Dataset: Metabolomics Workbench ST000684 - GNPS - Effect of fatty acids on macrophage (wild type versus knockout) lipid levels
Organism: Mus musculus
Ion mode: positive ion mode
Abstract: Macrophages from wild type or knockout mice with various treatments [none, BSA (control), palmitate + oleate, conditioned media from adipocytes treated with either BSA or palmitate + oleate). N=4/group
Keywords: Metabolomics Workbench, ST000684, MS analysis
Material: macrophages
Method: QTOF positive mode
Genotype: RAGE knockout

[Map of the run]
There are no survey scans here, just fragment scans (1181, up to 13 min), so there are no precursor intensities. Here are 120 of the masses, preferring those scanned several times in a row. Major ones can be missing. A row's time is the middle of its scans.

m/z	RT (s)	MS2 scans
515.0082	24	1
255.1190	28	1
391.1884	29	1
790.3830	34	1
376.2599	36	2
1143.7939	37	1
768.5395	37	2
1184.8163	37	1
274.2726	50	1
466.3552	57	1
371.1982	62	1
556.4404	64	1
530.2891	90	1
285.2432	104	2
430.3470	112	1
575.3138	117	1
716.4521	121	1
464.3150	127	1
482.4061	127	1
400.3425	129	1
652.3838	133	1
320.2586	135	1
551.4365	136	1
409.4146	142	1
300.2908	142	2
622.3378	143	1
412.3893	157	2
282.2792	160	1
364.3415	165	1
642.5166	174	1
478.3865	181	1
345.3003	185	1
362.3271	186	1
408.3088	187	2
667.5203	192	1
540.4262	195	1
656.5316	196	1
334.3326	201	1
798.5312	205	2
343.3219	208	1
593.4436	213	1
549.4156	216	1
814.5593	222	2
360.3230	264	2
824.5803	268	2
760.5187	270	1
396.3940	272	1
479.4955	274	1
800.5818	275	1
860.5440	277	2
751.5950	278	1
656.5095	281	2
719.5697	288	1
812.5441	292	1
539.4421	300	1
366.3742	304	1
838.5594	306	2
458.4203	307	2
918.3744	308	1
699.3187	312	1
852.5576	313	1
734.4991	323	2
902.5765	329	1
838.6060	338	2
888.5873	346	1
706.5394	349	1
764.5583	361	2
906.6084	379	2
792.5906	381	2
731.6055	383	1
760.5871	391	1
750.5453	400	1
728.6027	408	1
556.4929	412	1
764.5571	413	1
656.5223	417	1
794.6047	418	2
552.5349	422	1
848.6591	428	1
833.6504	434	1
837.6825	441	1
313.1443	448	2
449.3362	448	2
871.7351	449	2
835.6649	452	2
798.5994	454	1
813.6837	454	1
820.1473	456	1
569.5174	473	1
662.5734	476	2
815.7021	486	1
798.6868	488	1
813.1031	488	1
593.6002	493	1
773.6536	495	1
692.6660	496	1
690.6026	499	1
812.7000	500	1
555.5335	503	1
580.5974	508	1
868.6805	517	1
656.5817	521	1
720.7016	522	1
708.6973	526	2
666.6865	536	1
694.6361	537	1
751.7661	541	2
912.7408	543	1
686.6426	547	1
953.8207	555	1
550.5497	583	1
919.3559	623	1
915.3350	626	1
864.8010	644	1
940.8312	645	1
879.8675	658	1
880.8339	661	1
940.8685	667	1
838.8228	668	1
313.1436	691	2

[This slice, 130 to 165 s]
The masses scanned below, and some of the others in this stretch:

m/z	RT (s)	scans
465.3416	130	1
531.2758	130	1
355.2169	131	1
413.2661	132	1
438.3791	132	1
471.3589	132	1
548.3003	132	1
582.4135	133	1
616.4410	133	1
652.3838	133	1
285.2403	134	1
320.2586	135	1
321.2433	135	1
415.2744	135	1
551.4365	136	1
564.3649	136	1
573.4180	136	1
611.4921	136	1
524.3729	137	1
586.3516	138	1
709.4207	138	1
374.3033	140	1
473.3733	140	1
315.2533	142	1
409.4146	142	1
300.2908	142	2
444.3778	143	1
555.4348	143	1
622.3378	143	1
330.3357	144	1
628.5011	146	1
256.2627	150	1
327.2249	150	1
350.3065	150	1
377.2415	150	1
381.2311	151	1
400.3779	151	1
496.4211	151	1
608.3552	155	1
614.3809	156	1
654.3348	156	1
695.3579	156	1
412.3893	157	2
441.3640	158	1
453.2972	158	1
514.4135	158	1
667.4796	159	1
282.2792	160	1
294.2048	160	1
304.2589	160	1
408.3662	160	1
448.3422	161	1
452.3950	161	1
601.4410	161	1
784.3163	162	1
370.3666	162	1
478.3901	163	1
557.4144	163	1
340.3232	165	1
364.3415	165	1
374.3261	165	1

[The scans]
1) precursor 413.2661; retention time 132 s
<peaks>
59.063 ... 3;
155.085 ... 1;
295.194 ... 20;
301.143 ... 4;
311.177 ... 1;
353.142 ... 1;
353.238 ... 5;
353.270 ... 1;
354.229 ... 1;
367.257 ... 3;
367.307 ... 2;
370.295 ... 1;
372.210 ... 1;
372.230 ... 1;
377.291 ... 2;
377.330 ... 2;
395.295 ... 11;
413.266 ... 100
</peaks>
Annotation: Ion formula probably C24H38NaO4+.

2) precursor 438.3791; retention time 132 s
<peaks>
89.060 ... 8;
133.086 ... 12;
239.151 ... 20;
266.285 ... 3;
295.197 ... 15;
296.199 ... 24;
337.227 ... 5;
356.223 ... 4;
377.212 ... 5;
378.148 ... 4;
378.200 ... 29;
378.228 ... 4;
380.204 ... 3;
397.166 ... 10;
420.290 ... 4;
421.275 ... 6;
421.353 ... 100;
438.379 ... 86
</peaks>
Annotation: Likely formula C23H48O6 ([M+NH4]+, ion C23H52NO6+). Likely class: Organooxygen compounds.
Annotated peaks: 421.353 = C23H49O6+; 438.379 = precursor

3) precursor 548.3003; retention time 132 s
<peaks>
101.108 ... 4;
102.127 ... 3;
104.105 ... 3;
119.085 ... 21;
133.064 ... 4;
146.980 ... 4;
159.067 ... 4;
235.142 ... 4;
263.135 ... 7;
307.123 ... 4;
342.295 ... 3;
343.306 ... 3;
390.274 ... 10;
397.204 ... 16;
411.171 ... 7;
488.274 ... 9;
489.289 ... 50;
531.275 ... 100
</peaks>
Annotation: Ion formula probably C33H42NO6+. This scan alone may not settle the call.
Annotated peaks: 119.085 = C9H11+; 133.064 = C9H9O+; 397.204 = C27H27NO2+•; 489.289 = C31H39NO4+•; 531.275 = C33H39O6+

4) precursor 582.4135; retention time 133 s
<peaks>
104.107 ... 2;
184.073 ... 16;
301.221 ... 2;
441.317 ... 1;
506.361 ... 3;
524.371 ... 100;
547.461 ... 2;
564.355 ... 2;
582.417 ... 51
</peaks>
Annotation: Ion formula probably C29H61NO8P+. Likely class: Glycerophospholipids.
Annotated peaks: 184.073 = C5H15NO4P+; 524.371 = C26H55NO7P+; 582.417 = precursor
Structure candidates for C29H60NO8P [M+H]+, most likely first: CCCCCCCCCCCCCCCCOCC(COP(=O)([O-])OCC[N+](C)(C)C)OCCCCC(=O)O 11%; something else 89%

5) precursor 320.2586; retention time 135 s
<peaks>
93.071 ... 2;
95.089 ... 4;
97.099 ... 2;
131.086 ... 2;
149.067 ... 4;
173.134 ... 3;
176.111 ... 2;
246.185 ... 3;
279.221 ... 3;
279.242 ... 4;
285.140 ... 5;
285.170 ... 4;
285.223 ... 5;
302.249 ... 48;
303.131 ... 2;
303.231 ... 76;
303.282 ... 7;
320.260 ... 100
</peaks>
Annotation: Candidate ion formulas, none certain: C20H34NO2+ 0.91. If right, neutral C20H33NO2, [M+H]+. Assuming C20H34NO2+: fragments: 303.231 C20H31O2+, 302.249 C20H32NO+. Neutral losses: NH3 to 303.231, H2O to 302.249.

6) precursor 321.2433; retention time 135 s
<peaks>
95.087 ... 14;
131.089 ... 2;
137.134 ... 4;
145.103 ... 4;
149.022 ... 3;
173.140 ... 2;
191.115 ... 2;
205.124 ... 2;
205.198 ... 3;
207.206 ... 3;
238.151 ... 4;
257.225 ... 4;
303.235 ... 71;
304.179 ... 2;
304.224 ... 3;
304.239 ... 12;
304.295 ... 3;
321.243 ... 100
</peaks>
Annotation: Ion formula probably C20H33O3+. May be an in-source fragment.

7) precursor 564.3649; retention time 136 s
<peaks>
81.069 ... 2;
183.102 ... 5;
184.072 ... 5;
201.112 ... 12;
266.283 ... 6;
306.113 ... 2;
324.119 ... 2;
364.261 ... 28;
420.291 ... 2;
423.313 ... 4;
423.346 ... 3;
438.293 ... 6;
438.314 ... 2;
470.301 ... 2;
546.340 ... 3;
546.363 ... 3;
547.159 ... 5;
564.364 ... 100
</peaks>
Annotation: Candidate ion formulas, none certain: C30H50N3O7+ 0.34. Neutral losses: C2H8NO4P to 423.346. Small ions: 81.069 C6H9+.

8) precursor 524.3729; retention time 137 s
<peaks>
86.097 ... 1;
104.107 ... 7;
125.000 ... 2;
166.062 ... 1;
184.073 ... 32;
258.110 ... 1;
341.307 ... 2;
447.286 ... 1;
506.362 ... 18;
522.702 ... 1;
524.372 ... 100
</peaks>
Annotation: [M+H]+ of LPC 18:0, C26H54NO7P (rule-based lipid annotation).
Annotated peaks: 104.107 = C5H14NO+; 125.000 = C2H6O4P+; 184.073 = C5H15NO4P+; 341.307 = C21H41O3+; 506.362 = C26H53NO6P+; 524.372 = precursor

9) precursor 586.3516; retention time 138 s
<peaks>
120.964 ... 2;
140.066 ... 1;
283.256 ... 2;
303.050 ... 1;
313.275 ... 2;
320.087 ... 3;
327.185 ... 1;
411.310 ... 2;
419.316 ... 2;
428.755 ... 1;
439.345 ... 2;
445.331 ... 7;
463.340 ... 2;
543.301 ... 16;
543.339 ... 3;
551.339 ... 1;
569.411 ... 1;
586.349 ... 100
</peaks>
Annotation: phosphatidylethanolamine; PE 25:4; C30H52NO8P; [M+H]+.
Annotated peaks: 313.275 = C19H37O3+; 411.310 = C24H43O5+; 419.316 = C26H43O4+; 439.345 = C29H45NO2+•; 445.331 = C28H45O4+; 463.340 = C28H47O5+; 586.349 = precursor

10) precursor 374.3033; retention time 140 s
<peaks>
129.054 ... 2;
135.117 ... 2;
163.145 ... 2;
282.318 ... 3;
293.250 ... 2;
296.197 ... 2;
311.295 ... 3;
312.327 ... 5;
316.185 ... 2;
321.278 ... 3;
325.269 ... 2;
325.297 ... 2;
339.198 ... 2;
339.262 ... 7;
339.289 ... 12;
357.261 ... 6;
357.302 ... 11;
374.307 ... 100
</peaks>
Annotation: Small ions: 135.117 C10H15+.

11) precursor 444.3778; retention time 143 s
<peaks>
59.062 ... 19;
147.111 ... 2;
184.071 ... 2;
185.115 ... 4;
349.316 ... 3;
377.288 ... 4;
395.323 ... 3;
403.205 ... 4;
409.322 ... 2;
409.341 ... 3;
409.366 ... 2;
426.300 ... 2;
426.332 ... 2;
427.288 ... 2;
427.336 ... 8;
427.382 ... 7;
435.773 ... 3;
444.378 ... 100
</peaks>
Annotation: Neutral losses: H2O + NH3 to 409.341.

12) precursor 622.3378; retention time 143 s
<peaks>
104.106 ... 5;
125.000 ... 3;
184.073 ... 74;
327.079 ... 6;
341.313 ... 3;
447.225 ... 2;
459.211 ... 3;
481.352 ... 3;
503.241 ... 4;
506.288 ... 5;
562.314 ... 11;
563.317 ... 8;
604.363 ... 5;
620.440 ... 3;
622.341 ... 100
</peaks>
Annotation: Neutral losses: C2H4O2 to 562.314. Small ions: 104.106 C5H14NO+.

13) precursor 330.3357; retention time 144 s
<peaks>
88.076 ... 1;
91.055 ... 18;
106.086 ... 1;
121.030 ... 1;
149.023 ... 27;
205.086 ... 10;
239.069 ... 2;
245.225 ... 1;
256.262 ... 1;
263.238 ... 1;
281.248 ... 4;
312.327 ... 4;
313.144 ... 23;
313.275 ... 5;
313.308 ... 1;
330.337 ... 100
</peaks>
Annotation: Ion formula probably C20H44NO2+.

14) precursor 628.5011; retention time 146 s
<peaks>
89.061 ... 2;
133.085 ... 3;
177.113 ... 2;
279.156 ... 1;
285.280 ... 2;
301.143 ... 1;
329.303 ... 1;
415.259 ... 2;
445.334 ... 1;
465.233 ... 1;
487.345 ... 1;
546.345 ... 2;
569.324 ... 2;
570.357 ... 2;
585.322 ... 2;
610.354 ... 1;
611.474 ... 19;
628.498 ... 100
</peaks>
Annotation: Likely formula C32H66O10 ([M+NH4]+, ion C32H70NO10+).
Annotated peaks: 177.113 = C8H17O4+; 285.280 = C18H37O2+; 329.303 = C20H41O3+; 611.474 = C32H67O10+; 628.498 = precursor
Structure candidates for C32H66O10 [M+NH4]+, most likely first: CCCCCCCCCCCCCCOCCOCCOCCOCCOCCOCCOCCOCCOCCO 52%; something else 48%

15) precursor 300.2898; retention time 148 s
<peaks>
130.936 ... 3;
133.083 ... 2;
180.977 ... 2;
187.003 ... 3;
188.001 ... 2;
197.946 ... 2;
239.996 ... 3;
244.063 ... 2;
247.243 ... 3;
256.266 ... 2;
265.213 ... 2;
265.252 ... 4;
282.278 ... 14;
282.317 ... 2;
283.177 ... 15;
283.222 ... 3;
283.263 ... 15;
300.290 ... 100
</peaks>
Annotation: Tentatively Palmitoylethanolamide, CCCCCCCCCCCCCCCC(=O)NCCO or a related isomer (C18H37NO2, [M+H]+).

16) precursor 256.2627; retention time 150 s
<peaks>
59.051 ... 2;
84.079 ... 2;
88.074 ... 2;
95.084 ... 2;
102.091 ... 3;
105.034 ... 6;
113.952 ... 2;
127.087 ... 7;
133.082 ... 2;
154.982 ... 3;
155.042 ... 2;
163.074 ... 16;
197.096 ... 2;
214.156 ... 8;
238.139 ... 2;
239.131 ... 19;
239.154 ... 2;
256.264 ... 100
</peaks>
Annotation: Unknown.

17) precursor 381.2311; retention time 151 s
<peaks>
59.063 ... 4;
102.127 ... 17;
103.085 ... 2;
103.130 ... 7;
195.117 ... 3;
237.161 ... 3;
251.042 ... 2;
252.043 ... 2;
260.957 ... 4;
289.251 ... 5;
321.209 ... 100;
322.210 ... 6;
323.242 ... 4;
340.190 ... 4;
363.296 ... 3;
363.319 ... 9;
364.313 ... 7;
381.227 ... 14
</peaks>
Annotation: Candidate ion formulas, none certain: C21H34ClN2O2+ 0.09. Neutral losses: C2H4O2 to 321.209. Small ions: 102.127 C6H16N+.

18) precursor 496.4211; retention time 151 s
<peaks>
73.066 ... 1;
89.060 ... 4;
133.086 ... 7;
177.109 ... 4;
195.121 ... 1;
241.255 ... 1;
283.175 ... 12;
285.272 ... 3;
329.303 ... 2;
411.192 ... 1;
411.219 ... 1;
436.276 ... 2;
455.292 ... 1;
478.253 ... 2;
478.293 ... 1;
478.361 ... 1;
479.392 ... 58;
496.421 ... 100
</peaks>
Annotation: Likely formula C26H54O7 ([M+NH4]+, ion C26H58NO7+). This scan alone may not settle the call.
Annotated peaks: 283.175 = C12H27O7+; 479.392 = C26H55O7+; 496.421 = precursor

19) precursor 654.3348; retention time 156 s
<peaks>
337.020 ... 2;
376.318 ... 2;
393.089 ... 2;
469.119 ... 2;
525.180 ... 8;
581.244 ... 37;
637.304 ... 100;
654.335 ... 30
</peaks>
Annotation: [M+NH4]+ of C33H50O8P2; best candidate, uncertain: CC(C)(C)c1ccc(OP2(=O)OCC3(CO2)COP(=O)(Oc2ccc(C(C)(C)C)cc2C(C)(C)C)OC3)c(C(C)(C)C)c1.
Annotated peaks: 525.180 = C25H35O8P2+; 581.244 = C29H43O8P2+; 637.304 = C33H51O8P2+; 654.335 = precursor
Structure candidates for C33H50O8P2 [M+NH4]+, most likely first: CC(C)(C)c1ccc(OP2(=O)OCC3(CO2)COP(=O)(Oc2ccc(C(C)(C)C)cc2C(C)(C)C)OC3)c(C(C)(C)C)c1 63%; something else 37%

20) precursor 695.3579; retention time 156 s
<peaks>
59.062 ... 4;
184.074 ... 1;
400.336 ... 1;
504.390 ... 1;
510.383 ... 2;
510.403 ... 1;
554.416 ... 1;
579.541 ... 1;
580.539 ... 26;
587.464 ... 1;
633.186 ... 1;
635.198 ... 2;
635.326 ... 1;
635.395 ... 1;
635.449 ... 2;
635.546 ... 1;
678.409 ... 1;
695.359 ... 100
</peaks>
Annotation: Ion formula probably C35H57N2O8P2+. This ion alone may not settle the call.

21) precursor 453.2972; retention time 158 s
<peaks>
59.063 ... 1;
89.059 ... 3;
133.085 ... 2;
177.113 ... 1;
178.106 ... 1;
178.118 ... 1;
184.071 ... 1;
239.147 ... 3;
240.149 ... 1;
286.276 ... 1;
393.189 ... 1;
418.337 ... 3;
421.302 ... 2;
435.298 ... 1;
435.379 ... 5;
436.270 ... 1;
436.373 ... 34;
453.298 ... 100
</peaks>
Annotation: Ion formula probably C27H42NaO4+. This ion alone may not settle the call.

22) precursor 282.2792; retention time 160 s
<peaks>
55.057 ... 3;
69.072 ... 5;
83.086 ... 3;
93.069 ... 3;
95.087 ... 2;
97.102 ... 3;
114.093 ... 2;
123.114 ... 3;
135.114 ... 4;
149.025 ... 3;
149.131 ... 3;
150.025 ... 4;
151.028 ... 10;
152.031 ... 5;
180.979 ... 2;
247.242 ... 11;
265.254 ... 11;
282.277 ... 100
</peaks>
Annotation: Ion formula probably C18H36NO+.

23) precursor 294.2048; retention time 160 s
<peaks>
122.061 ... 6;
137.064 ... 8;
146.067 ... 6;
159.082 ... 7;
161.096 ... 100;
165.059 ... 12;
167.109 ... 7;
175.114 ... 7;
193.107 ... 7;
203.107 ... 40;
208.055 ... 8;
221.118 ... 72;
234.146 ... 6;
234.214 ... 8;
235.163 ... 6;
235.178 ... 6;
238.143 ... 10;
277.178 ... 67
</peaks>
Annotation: Candidate ion formulas, none certain: C17H28NO3+ 0.53. Assuming C17H28NO3+: fragment formulas: 277.178 C17H25O3+, 238.143 C13H20NO3+, 221.118 C13H17O3+, 161.096 C11H13O+. Neutral losses: NH3 to 277.178, C4H8 to 238.143.

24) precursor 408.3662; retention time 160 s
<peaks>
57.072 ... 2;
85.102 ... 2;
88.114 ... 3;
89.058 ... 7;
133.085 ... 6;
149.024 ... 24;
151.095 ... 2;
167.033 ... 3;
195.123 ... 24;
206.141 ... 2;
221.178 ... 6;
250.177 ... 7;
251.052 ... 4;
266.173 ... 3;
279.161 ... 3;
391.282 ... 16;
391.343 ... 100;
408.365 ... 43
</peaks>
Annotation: Tentatively 2-[2-[2-(2-tetradecoxyethoxy)ethoxy]ethoxy]ethanol, CCCCCCCCCCCCCCOCCOCCOCCOCCO or a related isomer (C22H46O5, [M+NH4]+).
Annotated peaks: 195.123 = C8H19O5+; 391.343 = C22H47O5+; 408.365 = precursor

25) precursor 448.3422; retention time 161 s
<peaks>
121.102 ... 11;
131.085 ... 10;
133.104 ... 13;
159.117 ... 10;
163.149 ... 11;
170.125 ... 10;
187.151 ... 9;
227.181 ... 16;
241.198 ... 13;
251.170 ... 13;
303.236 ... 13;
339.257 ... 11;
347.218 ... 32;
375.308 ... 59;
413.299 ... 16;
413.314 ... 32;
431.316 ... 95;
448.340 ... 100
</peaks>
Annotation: [M+NH4]+ of C27H42O4; best candidate, uncertain: Hecogenin, CC1CCC2(OC1)OC1CC3C4CCC5CC(O)CCC5(C)C4CC(=O)C3(C)C1C2C.

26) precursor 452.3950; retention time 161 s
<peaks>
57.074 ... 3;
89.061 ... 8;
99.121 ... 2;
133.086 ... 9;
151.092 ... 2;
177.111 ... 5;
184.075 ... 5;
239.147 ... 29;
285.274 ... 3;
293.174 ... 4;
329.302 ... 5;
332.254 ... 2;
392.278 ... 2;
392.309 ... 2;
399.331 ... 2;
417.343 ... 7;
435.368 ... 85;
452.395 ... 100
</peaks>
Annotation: Tentatively CCCCCCCCCCCCCCOCCOCCOCCOCCOCCO or a related isomer (C24H50O6, [M+NH4]+). This scan alone may not settle the call.
Annotated peaks: 435.368 = C24H51O6+; 452.395 = precursor

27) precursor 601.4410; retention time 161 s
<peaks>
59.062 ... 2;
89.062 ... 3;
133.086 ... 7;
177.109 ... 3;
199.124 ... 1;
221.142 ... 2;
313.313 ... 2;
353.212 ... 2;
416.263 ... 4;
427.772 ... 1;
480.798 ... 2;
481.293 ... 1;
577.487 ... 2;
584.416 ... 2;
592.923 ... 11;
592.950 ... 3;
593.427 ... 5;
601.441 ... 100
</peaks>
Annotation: Neutral losses: NH3 to 584.416. Small ions: 133.086 C6H13O3+.

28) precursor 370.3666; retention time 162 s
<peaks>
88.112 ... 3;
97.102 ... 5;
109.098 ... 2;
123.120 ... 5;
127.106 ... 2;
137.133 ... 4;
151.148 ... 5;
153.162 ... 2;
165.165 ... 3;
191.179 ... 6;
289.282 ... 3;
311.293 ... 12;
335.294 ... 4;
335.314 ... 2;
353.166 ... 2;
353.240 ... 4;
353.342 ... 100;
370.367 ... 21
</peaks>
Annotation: Likely formula C23H44O2 ([M+NH4]+, ion C23H48NO2+).
Annotated peaks: 97.102 = C7H13+; 137.133 = C10H17+; 151.148 = C11H19+; 191.179 = C14H23+; 311.293 = C20H39O2+; 353.342 = C23H45O2+; 370.367 = precursor

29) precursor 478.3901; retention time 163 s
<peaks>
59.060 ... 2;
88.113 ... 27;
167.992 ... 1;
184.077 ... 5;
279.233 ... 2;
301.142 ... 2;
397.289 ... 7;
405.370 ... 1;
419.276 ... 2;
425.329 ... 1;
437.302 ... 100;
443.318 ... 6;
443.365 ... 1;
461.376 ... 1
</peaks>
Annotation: Ion formula probably C29H52NO4+. This scan alone may not settle the call.

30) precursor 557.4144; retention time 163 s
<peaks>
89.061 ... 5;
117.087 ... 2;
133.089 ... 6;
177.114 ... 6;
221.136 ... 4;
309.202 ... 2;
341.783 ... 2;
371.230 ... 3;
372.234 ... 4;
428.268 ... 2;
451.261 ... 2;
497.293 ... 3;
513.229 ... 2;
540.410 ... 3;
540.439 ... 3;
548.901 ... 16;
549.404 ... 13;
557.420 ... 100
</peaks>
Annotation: No confident match or formula.

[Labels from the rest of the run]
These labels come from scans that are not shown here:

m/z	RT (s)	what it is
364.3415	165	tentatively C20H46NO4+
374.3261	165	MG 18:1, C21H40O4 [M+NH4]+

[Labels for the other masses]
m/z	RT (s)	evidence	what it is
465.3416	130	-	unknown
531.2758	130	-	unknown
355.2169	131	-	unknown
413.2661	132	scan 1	tentatively C24H38NaO4+
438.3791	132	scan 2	probably C23H48O6 [M+NH4]+
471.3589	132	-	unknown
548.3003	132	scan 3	tentatively C33H42NO6+
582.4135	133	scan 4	tentatively C29H61NO8P+
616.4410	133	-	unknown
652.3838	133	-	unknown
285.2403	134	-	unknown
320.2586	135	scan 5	unknown
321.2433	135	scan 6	tentatively C20H33O3+
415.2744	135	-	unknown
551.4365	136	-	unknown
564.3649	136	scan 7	unknown
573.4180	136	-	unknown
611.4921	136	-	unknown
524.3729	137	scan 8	LPC 18:0, C26H54NO7P [M+H]+
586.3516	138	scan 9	PE 25:4, C30H52NO8P [M+H]+
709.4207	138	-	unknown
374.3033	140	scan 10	unknown
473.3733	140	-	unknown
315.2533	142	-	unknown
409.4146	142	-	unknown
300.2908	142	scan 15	tentatively Palmitoylethanolamide or an isomer, C18H37NO2 [M+H]+
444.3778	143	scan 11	unknown
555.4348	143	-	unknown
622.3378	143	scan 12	unknown
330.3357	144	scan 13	tentatively C20H44NO2+
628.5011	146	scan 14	probably C32H66O10 [M+NH4]+
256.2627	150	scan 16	unknown
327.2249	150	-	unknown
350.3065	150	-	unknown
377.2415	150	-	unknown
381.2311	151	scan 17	unknown
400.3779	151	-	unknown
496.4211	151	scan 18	probably C26H54O7 [M+NH4]+
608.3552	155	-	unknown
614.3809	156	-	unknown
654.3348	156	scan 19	tentatively CC(C)(C)c1ccc(OP2(=O)OCC3(CO2)COP(=O)(Oc2ccc(C(C)(C)C)cc2C(C)(C)C)OC3)c(C(C)(C)C)c1, C33H50O8P2 [M+NH4]+, usually a lab contaminant
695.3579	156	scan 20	tentatively C35H57N2O8P2+
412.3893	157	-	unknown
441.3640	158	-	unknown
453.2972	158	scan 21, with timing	probably [M+Na]+ of the molecule that gives 448.3422 (tentatively Hecogenin)
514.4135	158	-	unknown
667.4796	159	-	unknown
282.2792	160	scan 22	tentatively C18H36NO+
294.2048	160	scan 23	unknown
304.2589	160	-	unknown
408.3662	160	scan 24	tentatively 2-[2-[2-(2-tetradecoxyethoxy)ethoxy]ethoxy]ethanol or an isomer, C22H46O5 [M+NH4]+, usually a lab contaminant
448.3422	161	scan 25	tentatively Hecogenin, C27H42O4 [M+NH4]+
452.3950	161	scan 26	tentatively CCCCCCCCCCCCCCOCCOCCOCCOCCOCCO or an isomer, C24H50O6 [M+NH4]+, usually a lab contaminant
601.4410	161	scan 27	unknown
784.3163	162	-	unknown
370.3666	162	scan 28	probably C23H44O2 [M+NH4]+
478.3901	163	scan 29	tentatively C29H52NO4+
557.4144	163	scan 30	unknown
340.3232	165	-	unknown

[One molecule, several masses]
- At 161 s, 2 masses probably come from one molecule, tentatively Hecogenin (C27H42O4): 448.3422 [M+NH4]+ and 453.2972 [M+Na]+.